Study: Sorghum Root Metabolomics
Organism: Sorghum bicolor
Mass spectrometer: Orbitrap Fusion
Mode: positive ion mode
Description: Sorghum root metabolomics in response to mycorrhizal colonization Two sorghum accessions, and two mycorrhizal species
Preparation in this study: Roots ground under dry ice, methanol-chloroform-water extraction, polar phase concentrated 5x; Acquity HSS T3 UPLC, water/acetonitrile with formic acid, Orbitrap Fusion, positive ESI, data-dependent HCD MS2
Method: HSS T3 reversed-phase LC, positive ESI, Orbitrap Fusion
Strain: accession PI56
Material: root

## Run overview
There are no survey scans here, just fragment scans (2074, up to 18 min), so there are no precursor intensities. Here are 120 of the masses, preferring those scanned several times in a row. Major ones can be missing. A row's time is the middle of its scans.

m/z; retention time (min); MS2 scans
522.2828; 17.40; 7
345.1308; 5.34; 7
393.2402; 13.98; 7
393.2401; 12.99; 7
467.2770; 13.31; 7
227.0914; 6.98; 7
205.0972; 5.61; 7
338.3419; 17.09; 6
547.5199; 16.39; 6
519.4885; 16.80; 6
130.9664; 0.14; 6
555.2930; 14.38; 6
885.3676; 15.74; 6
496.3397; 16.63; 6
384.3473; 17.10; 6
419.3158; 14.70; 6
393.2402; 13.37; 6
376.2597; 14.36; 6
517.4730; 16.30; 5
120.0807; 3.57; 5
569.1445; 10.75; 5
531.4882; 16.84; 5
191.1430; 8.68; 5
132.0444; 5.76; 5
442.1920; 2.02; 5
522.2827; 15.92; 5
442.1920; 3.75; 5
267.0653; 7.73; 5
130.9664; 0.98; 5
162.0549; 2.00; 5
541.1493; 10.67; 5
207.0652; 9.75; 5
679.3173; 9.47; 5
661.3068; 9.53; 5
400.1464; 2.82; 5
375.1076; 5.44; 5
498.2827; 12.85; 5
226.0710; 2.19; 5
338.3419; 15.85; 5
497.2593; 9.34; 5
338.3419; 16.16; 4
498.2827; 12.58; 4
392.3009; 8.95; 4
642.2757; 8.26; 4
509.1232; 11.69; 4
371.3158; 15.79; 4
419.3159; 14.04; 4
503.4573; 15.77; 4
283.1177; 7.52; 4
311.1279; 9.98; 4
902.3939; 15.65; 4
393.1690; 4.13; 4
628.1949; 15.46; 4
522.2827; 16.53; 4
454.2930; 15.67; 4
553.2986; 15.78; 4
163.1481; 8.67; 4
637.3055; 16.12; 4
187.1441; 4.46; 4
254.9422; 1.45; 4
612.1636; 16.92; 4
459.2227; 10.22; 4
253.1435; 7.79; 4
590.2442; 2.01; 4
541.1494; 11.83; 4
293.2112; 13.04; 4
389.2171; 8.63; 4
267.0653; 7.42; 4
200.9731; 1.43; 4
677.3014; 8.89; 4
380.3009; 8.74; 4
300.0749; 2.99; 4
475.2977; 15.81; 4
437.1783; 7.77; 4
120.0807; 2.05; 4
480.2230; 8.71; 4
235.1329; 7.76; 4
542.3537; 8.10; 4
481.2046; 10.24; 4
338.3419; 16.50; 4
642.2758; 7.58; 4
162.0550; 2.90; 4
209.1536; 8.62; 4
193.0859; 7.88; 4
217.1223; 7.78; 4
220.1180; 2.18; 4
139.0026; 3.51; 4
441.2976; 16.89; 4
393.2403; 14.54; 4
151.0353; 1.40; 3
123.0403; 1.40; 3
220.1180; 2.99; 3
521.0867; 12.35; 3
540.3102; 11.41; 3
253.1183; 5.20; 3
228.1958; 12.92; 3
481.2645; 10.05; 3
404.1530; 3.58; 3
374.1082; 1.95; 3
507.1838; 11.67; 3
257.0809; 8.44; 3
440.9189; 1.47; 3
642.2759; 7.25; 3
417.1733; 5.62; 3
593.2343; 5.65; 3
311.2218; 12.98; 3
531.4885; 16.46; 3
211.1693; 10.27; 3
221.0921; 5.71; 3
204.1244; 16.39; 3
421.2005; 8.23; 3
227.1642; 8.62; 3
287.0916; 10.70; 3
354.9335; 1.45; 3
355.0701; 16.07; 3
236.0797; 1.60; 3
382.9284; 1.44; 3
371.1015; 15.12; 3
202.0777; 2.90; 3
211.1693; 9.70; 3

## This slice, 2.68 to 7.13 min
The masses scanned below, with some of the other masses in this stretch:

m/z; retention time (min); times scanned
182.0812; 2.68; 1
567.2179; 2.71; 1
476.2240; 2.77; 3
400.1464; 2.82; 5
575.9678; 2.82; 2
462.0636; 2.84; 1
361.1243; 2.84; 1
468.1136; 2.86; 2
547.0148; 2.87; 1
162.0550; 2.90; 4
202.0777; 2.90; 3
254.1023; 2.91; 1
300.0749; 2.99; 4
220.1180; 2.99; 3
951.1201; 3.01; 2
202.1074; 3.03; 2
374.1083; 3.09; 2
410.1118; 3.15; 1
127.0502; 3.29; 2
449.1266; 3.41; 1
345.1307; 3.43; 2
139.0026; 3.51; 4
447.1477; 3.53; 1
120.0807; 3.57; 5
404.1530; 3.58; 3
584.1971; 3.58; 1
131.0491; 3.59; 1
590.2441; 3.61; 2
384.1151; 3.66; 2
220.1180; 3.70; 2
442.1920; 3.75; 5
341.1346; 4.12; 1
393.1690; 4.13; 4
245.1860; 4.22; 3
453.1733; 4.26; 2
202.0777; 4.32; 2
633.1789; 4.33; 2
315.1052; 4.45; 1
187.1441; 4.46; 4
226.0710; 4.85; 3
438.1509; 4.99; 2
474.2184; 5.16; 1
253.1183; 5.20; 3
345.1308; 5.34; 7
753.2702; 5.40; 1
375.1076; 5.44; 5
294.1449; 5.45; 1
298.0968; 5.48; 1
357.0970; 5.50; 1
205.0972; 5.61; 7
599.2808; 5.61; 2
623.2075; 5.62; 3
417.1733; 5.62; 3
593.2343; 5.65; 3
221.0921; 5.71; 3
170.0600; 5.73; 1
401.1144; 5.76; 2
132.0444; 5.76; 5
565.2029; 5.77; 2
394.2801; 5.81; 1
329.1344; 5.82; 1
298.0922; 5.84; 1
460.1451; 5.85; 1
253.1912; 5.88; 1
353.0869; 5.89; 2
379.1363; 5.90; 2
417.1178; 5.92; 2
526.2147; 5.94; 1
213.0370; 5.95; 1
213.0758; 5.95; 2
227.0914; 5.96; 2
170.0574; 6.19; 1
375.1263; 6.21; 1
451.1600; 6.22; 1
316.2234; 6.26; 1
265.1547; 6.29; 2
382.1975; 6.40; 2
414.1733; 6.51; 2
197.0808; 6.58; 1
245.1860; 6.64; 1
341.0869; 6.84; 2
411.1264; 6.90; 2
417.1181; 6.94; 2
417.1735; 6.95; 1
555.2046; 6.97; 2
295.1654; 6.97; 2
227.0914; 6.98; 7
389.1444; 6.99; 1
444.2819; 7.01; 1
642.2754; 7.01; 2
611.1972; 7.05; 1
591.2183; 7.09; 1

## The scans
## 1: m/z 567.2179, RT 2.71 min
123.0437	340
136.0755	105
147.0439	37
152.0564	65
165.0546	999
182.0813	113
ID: Fragments with one fitting formula: 136.0755 C8H10NO+, 123.0437 C7H7O2+.

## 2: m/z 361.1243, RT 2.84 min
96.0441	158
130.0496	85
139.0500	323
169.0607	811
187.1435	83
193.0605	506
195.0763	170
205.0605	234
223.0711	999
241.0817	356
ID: Formula candidates: C14H21N2O9+ 0.80. The first would be C14H20N2O9 as [M+H]+. Under C14H21N2O9+: fragment formulas: 241.0817 C10H13N2O5+, 223.0711 C10H11N2O4+, 195.0763 C9H11N2O3+, 193.0605 C9H9N2O3+, 169.0607 C7H9N2O3+, 139.0500 C6H7N2O2+, 130.0496 C5H8NO3+, 96.0441 C5H6NO+.

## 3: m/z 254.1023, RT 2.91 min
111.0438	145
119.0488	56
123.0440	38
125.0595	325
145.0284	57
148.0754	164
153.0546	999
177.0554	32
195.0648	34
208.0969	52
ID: Ion C12H16NO5+, likely [M+H]+ of C12H15NO5; structure open. (p = 0.90).
Fragment ions:
- 208.0969 = C11H14NO3+ loss of CH2O2
- 153.0546 = C8H9O3+
- 148.0754 = C9H10NO+
- 145.0284 = C9H5O2+
- 125.0595 = C7H9O2+
- 119.0488 = C8H7O+
- 111.0438 = C6H7O2+
Candidates for C12H15NO5 [M+H]+, with the chance of each:
- N-Acetylvanilalanine, COc1cc(CC(NC(C)=O)C(=O)O)ccc1O 0.35
- 2-acetamido-3-(3-hydroxy-4-methoxyphenyl)propanoic acid, COc1ccc(CC(NC(C)=O)C(=O)O)cc1O 0.03
- other 0.62

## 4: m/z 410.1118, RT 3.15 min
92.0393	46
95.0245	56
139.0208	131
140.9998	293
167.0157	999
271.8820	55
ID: Formula candidates: C15H24NO10S+ 0.81. Under C15H24NO10S+: peaks explained: 167.0157 C8H7O2S+, 140.9998 C6H5O2S+, 139.0208 C7H7OS+.

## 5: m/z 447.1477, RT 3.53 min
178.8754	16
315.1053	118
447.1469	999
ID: Tentative composition C17H28NaO12+. This scan alone may not settle the call.

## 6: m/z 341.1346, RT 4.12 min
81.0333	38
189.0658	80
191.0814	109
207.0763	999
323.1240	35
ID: Ion C15H21N2O7+, likely [M+H]+ of C15H20N2O7; structure open. (p = 0.94).
Fragment ions:
- 207.0763 = C10H11N2O3+
- 191.0814 = C10H11N2O2+
- 189.0658 = C10H9N2O2+

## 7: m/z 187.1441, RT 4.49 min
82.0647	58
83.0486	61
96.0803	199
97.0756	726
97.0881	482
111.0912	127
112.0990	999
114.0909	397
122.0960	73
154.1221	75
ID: Ion C9H19N2O2+, likely [M+H]+ of C9H18N2O2; structure open. (p = 0.91).
Fragment ions:
- 122.0960 = C8H12N+
- 114.0909 = C6H12NO+ loss of C3H7NO
- 111.0912 = C6H11N2+ loss of C3H8O2
- 97.0756 = C5H9N2+ loss of C4H10O2
- 96.0803 = C6H10N+ loss of C3H9NO2
- 83.0486 = C5H7O+
- 82.0647 = C5H8N+

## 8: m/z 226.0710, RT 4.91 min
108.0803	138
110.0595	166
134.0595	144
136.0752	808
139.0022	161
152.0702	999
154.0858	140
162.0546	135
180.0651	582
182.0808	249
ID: Ion C10H12NO5+, likely [M+H]+ of C10H11NO5; structure open. (p = 0.90).
Fragment ions:
- 182.0808 = C9H12NO3+ loss of CO2
- 180.0651 = C9H10NO3+ loss of CH2O2
- 162.0546 = C9H8NO2+ loss of CH2O2 + H2O
- 154.0858 = C8H12NO2+ loss of C2O3
- 152.0702 = C8H10NO2+ loss of C2H2O3
- 136.0752 = C8H10NO+ loss of C2H2O4
- 134.0595 = C8H8NO+ loss of C2H4O4
- 110.0595 = C6H8NO+
- 108.0803 = C7H10N+

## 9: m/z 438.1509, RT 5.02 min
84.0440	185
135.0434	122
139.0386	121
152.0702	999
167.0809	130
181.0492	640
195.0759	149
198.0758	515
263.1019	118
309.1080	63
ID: The ion is C19H24N3O9+. (p = 0.99).
Fragment ions:
- 309.1080 = C14H17N2O6+
- 263.1019 = C13H15N2O4+
- 198.0758 = C9H12NO4+
- 195.0759 = C9H11N2O3+
- 181.0492 = C9H9O4+
- 167.0809 = C8H11N2O2+
- 152.0702 = C8H10NO2+
- 139.0386 = C7H7O3+
- 135.0434 = C8H7O2+
- 84.0440 = C4H6NO+

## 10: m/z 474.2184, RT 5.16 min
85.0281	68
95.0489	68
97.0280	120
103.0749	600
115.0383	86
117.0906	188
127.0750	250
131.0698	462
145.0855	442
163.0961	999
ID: Ion C18H36NO13+, likely [M+NH4]+ of C18H32O13; structure open. (p = 0.95).
Fragment ions:
- 163.0961 = C7H15O4+
- 145.0855 = C7H13O3+
- 131.0698 = C6H11O3+
- 127.0750 = C7H11O2+
- 117.0906 = C6H13O2+
- 115.0383 = C5H7O3+
- 103.0749 = C5H11O2+
- 97.0280 = C5H5O2+
- 95.0489 = C6H7O+
- 85.0281 = C4H5O2+

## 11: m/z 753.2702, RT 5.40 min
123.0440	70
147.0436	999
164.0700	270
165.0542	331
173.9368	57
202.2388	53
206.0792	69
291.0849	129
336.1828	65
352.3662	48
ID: Tentative composition C34H45N2O17+. (p = 0.52).
Fragment ions:
- 291.0849 = C15H15O6+
- 165.0542 = C9H9O3+
- 164.0700 = C9H10NO2+
- 147.0436 = C9H7O2+
- 123.0440 = C7H7O2+
Candidates for C34H41NO17 [M+NH4]+, with the chance of each:
- Epilucumin 4''-p(beta-primeverosyloxy)-(E)cinnamate, N#CC(OC1OC(COC2OCC(OC(=O)C=Cc3ccc(OC4OC(CO)C(O)C(O)C4O)cc3)C(O)C2O)C(O)C(O)C1O)c1ccccc1 0.16
- other 0.84

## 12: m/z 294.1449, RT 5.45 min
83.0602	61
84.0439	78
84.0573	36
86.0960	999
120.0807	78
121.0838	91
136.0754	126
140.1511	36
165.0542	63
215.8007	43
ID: The ion is C14H20N3O4+. (p = 0.99).
Fragment ions:
- 165.0542 = C9H9O3+
- 136.0754 = C8H10NO+
- 120.0807 = C8H10N+
- 86.0960 = C5H12N+
- 84.0439 = C4H6NO+
- 83.0602 = C4H7N2+

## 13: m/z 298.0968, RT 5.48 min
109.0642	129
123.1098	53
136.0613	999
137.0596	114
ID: Tentatively 5'-methylthioadenosine, CSCC1OC(n2cnc3c(N)ncnc32)C(O)C1O or a related isomer (C11H15N5O3S, [M+H]+). (p = 0.52).
Fragment ions:
- 137.0596 = C8H9O2+
- 136.0613 = C5H6N5+
- 109.0642 = C7H9O+
Candidates for C11H15N5O3S [M+H]+, with the chance of each:
- 5'-methylthioadenosine, CSCC1OC(n2cnc3c(N)ncnc32)C(O)C1O 0.36
- CSC1C(O)C(CO)OC1n1cnc2c(N)ncnc21 0.04
- other 0.60

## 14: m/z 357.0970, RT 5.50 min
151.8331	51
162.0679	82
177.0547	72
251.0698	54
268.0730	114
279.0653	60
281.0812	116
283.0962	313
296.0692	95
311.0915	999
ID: The ion is C19H17O7+.

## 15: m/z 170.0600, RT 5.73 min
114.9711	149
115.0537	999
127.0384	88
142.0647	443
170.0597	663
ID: The ion is C11H8NO+. (p = 1.00).
Fragment ions:
- 170.0597 = C11H8NO+ (precursor)
- 142.0647 = C10H8N+ loss of CO
- 115.0537 = C9H7+ loss of C2HNO

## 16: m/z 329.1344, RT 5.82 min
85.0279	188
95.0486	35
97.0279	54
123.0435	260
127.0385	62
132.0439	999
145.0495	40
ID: Ion C14H21N2O7+, likely [M+NH4]+ of C14H17NO7; structure open. (p = 1.00).
Fragment ions:
- 132.0439 = C8H6NO+
- 127.0385 = C6H7O3+
- 123.0435 = C7H7O2+
- 97.0279 = C5H5O2+
- 85.0279 = C4H5O2+
Candidates for C14H17NO7 [M+NH4]+, with the chance of each:
- Dhurrin, N#CC(OC1OC(CO)C(O)C(O)C1O)c1ccc(O)cc1 0.57
- other 0.43

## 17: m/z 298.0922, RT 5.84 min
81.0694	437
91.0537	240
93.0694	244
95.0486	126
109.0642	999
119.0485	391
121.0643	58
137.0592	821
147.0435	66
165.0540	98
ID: The ion is C13H16NO7+. (p = 0.99).
Fragment ions:
- 165.0540 = C9H9O3+
- 147.0435 = C9H7O2+
- 137.0592 = C8H9O2+
- 121.0643 = C8H9O+
- 119.0485 = C8H7O+
- 109.0642 = C7H9O+
- 95.0486 = C6H7O+
- 93.0694 = C7H9+
- 91.0537 = C7H7+
- 81.0694 = C6H9+

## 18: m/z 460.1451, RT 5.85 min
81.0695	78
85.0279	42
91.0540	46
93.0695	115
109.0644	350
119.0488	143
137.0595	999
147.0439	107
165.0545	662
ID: C19H26NO12+ fits the precursor's mass; [M+NH4]+ of C19H22O12. Structure not assigned.
Fragment ions:
- 165.0545 = C9H9O3+
- 147.0439 = C9H7O2+
- 137.0595 = C8H9O2+
- 119.0488 = C8H7O+
- 109.0644 = C7H9O+
- 93.0695 = C7H9+
- 91.0540 = C7H7+
- 85.0279 = C4H5O2+
- 81.0695 = C6H9+

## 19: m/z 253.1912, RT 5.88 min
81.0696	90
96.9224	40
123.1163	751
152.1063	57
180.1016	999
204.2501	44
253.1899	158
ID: Ion C14H25N2O2+, likely [M+H]+ of C14H24N2O2; structure open. (p = 0.92).
Fragment ions:
- 253.1899 = C14H25N2O2+ (precursor)
- 180.1016 = C10H14NO2+ loss of C4H11N
- 152.1063 = C9H14NO+
- 123.1163 = C9H15+
- 81.0696 = C6H9+
Candidates for C14H24N2O2 [M+H]+, with the chance of each:
- CC1CC(=O)N(C2CC(C)(C)NC(C)(C)C2)C1=O 0.34
- 1-(2,2,6,6-tetramethylpiperidin-4-yl)piperidine-2,6-dione, CC1(C)CC(N2C(=O)CCCC2=O)CC(C)(C)N1 0.15
- other 0.51

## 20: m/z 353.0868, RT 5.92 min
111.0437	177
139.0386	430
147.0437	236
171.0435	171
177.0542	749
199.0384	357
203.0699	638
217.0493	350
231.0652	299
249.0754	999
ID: Ion C16H17O9+, likely [M+H]+ of C16H16O9; structure open. (p = 0.87).
Fragment ions:
- 249.0754 = C13H13O5+
- 231.0652 = C13H11O4+
- 217.0493 = C12H9O4+
- 203.0699 = C12H11O3+
- 199.0384 = C12H7O3+
- 177.0542 = C10H9O3+
- 171.0435 = C11H7O2+
- 147.0437 = C9H7O2+
- 139.0386 = C7H7O3+
- 111.0437 = C6H7O2+

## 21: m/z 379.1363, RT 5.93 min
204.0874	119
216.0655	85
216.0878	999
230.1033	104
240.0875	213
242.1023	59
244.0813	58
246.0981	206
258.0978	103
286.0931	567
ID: Ion C15H19N6O6+, likely [M+H]+ of C15H18N6O6; structure open. (p = 0.90).
Fragment ions:
- 286.0931 = C13H12N5O3+ loss of C2H7NO3
- 258.0978 = C12H12N5O2+
- 246.0981 = C11H12N5O2+
- 240.0875 = C12H10N5O+
- 230.1033 = C11H12N5O+
- 216.0878 = C10H10N5O+
- 216.0655 = C12H10NO3+
- 204.0874 = C9H10N5O+
Candidates for C15H18N6O6 [M+H]+, with the chance of each:
- COC(=O)NC(C(=O)O)C(O)Cc1c(C)nc2n(C)c3nc[nH]c3c(=O)n12 (in silico) 0.22
- other 0.78

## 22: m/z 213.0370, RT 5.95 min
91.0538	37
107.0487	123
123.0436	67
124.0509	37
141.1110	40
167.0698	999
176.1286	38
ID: Fragments with one fitting formula: 123.0436 C7H7O2+, 107.0487 C7H7O+.

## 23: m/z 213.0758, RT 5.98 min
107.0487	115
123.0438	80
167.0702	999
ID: Ion C10H13O5+, likely [M+H]+ of C10H12O5; structure open. (p = 1.00).
Fragment ions:
- 167.0702 = C9H11O3+ loss of CH2O2
- 123.0438 = C7H7O2+ loss of C3H6O3
- 107.0487 = C7H7O+
Candidates for C10H12O5 [M+H]+, with the chance of each:
- COc1cc(CC(=O)O)cc(OC)c1O 0.49
- other 0.51

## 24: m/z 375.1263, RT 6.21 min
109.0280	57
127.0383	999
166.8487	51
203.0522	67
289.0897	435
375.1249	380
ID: Ion C14H24NaO10+, likely [M+Na]+ of C14H24O10; structure open. (p = 0.84).
Fragment ions:
- 375.1249 = C14H24NaO10+ (precursor)
- 203.0522 = C6H12NaO6+
- 127.0383 = C6H7O3+
- 109.0280 = C6H5O2+

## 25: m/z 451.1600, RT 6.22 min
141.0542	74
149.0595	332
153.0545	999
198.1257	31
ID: The ion is C22H27O10+. (p = 0.99).
Fragment ions:
- 153.0545 = C8H9O3+
- 149.0595 = C9H9O2+
- 141.0542 = C7H9O3+

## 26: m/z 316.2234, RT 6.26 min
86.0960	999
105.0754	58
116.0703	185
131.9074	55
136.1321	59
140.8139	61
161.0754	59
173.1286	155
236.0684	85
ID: Ion C15H30N3O4+, likely [M+H]+ of C15H29N3O4; structure open. (p = 0.92).
Fragment ions:
- 173.1286 = C8H17N2O2+
- 116.0703 = C5H10NO2+
- 86.0960 = C5H12N+

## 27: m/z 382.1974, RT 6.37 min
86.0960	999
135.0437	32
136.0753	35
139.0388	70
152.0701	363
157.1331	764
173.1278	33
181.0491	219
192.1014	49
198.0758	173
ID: Ion C18H28N3O6+, likely [M+H]+ of C18H27N3O6; structure open. (p = 1.00).
Fragment ions:
- 198.0758 = C9H12NO4+
- 192.1014 = C11H14NO2+
- 181.0491 = C9H9O4+
- 157.1331 = C8H17N2O+
- 152.0701 = C8H10NO2+
- 139.0388 = C7H7O3+
- 86.0960 = C5H12N+

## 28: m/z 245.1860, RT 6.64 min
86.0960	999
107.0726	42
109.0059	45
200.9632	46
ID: Ion C12H25N2O3+, likely [M+H]+ of C12H24N2O3; structure open. (p = 0.85).
Fragment ions:
- 86.0960 = C5H12N+
Candidates for C12H24N2O3 [M+H]+, with the chance of each:
- Leucylleucine, CC(C)CC(N)C(=O)NC(CC(C)C)C(=O)O 0.09
- CCN(CC)CCC(=O)NC(C(=O)O)C(C)C (in silico) 0.05
- H-Leu-Ile-OH, CCC(C)C(NC(=O)C(N)CC(C)C)C(=O)O 0.03
- other 0.83

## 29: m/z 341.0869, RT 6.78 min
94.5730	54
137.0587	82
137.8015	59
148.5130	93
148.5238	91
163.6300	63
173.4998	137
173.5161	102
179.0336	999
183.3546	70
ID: Tentatively Esculin, O=c1ccc2cc(OC3OC(CO)C(O)C(O)C3O)c(O)cc2o1 or a related isomer (C15H16O9, [M+H]+). (p = 0.56).
Fragment ions:
- 179.0336 = C9H7O4+
- 137.0587 = C8H9O2+
Candidates for C15H16O9 [M+H]+, with the chance of each:
- Esculin, O=c1ccc2cc(OC3OC(CO)C(O)C(O)C3O)c(O)cc2o1 0.22
- other 0.78

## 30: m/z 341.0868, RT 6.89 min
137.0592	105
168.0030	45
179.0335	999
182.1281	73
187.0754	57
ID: Ion C15H17O9+, likely [M+H]+ of C15H16O9; structure open. (p = 0.98).
Fragment ions:
- 187.0754 = C12H11O2+
- 179.0335 = C9H7O4+
- 137.0592 = C8H9O2+

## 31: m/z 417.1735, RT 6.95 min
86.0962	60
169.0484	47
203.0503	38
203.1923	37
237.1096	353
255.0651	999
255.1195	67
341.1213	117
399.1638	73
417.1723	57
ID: Precursor loses C6H12O6 to 237.1096. Fragments with one fitting formula: 86.0962 C5H12N+.

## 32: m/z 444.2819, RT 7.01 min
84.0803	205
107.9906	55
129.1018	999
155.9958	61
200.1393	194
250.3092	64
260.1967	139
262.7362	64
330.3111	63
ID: Tentative composition C20H38N5O6+. (p = 0.63).
Fragment ions:
- 260.1967 = C12H26N3O3+
- 200.1393 = C9H18N3O2+
- 129.1018 = C6H13N2O+
- 84.0803 = C5H10N+

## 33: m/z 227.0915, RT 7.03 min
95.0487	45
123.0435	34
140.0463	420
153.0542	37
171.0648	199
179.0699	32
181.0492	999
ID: The ion is C11H15O5+. (p = 1.00). Likely class: Organooxygen compounds.
Fragment ions:
- 181.0492 = C9H9O4+ loss of C2H6O
- 171.0648 = C8H11O4+ loss of C3H4O
- 140.0463 = C7H8O3+•
- 95.0487 = C6H7O+

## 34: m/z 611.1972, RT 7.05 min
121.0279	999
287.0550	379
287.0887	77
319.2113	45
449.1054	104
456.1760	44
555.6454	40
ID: The ion is C28H35O15+. (p = 0.98).
Fragment ions:
- 449.1054 = C21H21O11+
- 287.0550 = C15H11O6+
- 121.0279 = C7H5O2+

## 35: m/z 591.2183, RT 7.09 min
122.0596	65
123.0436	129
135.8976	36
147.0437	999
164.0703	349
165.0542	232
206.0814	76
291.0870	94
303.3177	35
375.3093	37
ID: Fragments with one fitting formula: 123.0436 C7H7O2+, 122.0596 C7H8NO+.

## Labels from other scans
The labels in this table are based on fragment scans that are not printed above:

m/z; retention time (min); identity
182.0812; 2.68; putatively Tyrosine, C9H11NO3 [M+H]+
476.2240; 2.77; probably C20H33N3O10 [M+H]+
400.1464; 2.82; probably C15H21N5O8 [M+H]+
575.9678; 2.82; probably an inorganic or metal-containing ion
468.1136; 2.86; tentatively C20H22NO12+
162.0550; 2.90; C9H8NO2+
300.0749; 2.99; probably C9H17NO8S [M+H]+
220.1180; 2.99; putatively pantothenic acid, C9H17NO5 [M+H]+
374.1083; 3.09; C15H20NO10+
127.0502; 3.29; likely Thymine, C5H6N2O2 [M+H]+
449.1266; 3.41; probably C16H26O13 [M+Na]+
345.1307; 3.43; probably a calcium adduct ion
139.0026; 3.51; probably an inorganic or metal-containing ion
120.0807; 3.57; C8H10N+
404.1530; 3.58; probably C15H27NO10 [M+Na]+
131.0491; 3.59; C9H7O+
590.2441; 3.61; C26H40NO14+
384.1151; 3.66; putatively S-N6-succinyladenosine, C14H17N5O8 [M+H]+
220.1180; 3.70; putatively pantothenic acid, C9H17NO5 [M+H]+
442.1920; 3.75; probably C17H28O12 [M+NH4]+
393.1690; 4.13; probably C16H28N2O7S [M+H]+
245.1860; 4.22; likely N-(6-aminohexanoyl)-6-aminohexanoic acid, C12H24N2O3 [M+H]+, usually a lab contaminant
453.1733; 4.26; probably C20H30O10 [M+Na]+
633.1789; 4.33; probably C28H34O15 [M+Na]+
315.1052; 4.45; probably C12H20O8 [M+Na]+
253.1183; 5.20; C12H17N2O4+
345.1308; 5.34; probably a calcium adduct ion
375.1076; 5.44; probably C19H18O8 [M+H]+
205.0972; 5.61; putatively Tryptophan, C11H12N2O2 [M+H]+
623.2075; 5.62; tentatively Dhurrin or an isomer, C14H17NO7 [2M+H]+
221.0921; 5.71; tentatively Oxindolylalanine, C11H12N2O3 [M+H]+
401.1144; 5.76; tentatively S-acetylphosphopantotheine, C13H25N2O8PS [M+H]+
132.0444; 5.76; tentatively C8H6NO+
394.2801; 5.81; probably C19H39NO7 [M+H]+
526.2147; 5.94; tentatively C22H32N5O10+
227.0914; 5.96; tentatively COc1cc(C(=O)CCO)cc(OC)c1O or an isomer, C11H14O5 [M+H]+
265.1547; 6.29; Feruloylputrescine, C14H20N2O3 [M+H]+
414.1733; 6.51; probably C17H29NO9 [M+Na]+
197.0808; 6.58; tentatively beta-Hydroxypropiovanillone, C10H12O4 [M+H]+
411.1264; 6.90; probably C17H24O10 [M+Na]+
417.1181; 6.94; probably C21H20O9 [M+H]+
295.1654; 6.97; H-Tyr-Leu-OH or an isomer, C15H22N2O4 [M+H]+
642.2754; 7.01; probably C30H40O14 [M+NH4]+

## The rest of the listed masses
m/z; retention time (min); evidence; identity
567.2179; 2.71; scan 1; no label
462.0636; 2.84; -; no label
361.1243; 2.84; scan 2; no label
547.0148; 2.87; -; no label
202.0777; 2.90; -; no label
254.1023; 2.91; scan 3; probably C12H15NO5 [M+H]+
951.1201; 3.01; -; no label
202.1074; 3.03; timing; probably [M+H-H2O]+ of the molecule that gives 220.1180 (putatively pantothenic acid)
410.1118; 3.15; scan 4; no label
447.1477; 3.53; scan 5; tentatively C17H28NaO12+
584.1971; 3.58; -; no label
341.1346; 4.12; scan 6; probably C15H20N2O7 [M+H]+
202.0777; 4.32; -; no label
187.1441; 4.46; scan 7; probably C9H18N2O2 [M+H]+
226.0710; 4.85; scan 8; probably C10H11NO5 [M+H]+
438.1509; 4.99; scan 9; C19H24N3O9+
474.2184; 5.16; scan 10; probably C18H32O13 [M+NH4]+
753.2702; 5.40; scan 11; tentatively C34H45N2O17+
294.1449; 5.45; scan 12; C14H20N3O4+
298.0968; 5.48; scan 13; tentatively 5'-methylthioadenosine or an isomer, C11H15N5O3S [M+H]+
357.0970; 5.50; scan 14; probably C19H17O7+
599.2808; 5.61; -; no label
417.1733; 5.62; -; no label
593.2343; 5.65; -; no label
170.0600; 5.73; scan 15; C11H8NO+
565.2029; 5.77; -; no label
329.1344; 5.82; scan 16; probably C14H17NO7 [M+NH4]+
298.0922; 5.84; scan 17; C13H16NO7+
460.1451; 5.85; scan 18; probably C19H22O12 [M+NH4]+
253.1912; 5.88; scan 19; probably C14H24N2O2 [M+H]+
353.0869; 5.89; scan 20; probably C16H16O9 [M+H]+
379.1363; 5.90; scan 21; probably C15H18N6O6 [M+H]+
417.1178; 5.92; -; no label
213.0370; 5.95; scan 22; no label
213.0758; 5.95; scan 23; probably C10H12O5 [M+H]+
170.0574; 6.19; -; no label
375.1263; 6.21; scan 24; probably C14H24O10 [M+Na]+
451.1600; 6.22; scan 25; C22H27O10+
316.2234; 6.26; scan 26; probably C15H29N3O4 [M+H]+
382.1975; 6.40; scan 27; probably C18H27N3O6 [M+H]+
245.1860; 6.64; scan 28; probably C12H24N2O3 [M+H]+
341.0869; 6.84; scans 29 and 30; tentatively Esculin or an isomer, C15H16O9 [M+H]+
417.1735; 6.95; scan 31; no label
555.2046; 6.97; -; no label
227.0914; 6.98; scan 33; C11H15O5+
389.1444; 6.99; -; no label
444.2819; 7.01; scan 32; tentatively C20H38N5O6+
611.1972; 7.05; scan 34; C28H35O15+
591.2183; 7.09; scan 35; no label

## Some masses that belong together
- At 2.99 min, 2 masses probably come from one molecule, putatively pantothenic acid (C9H17NO5): 220.1180 [M+H]+ and 202.1074 [M+H-H2O]+.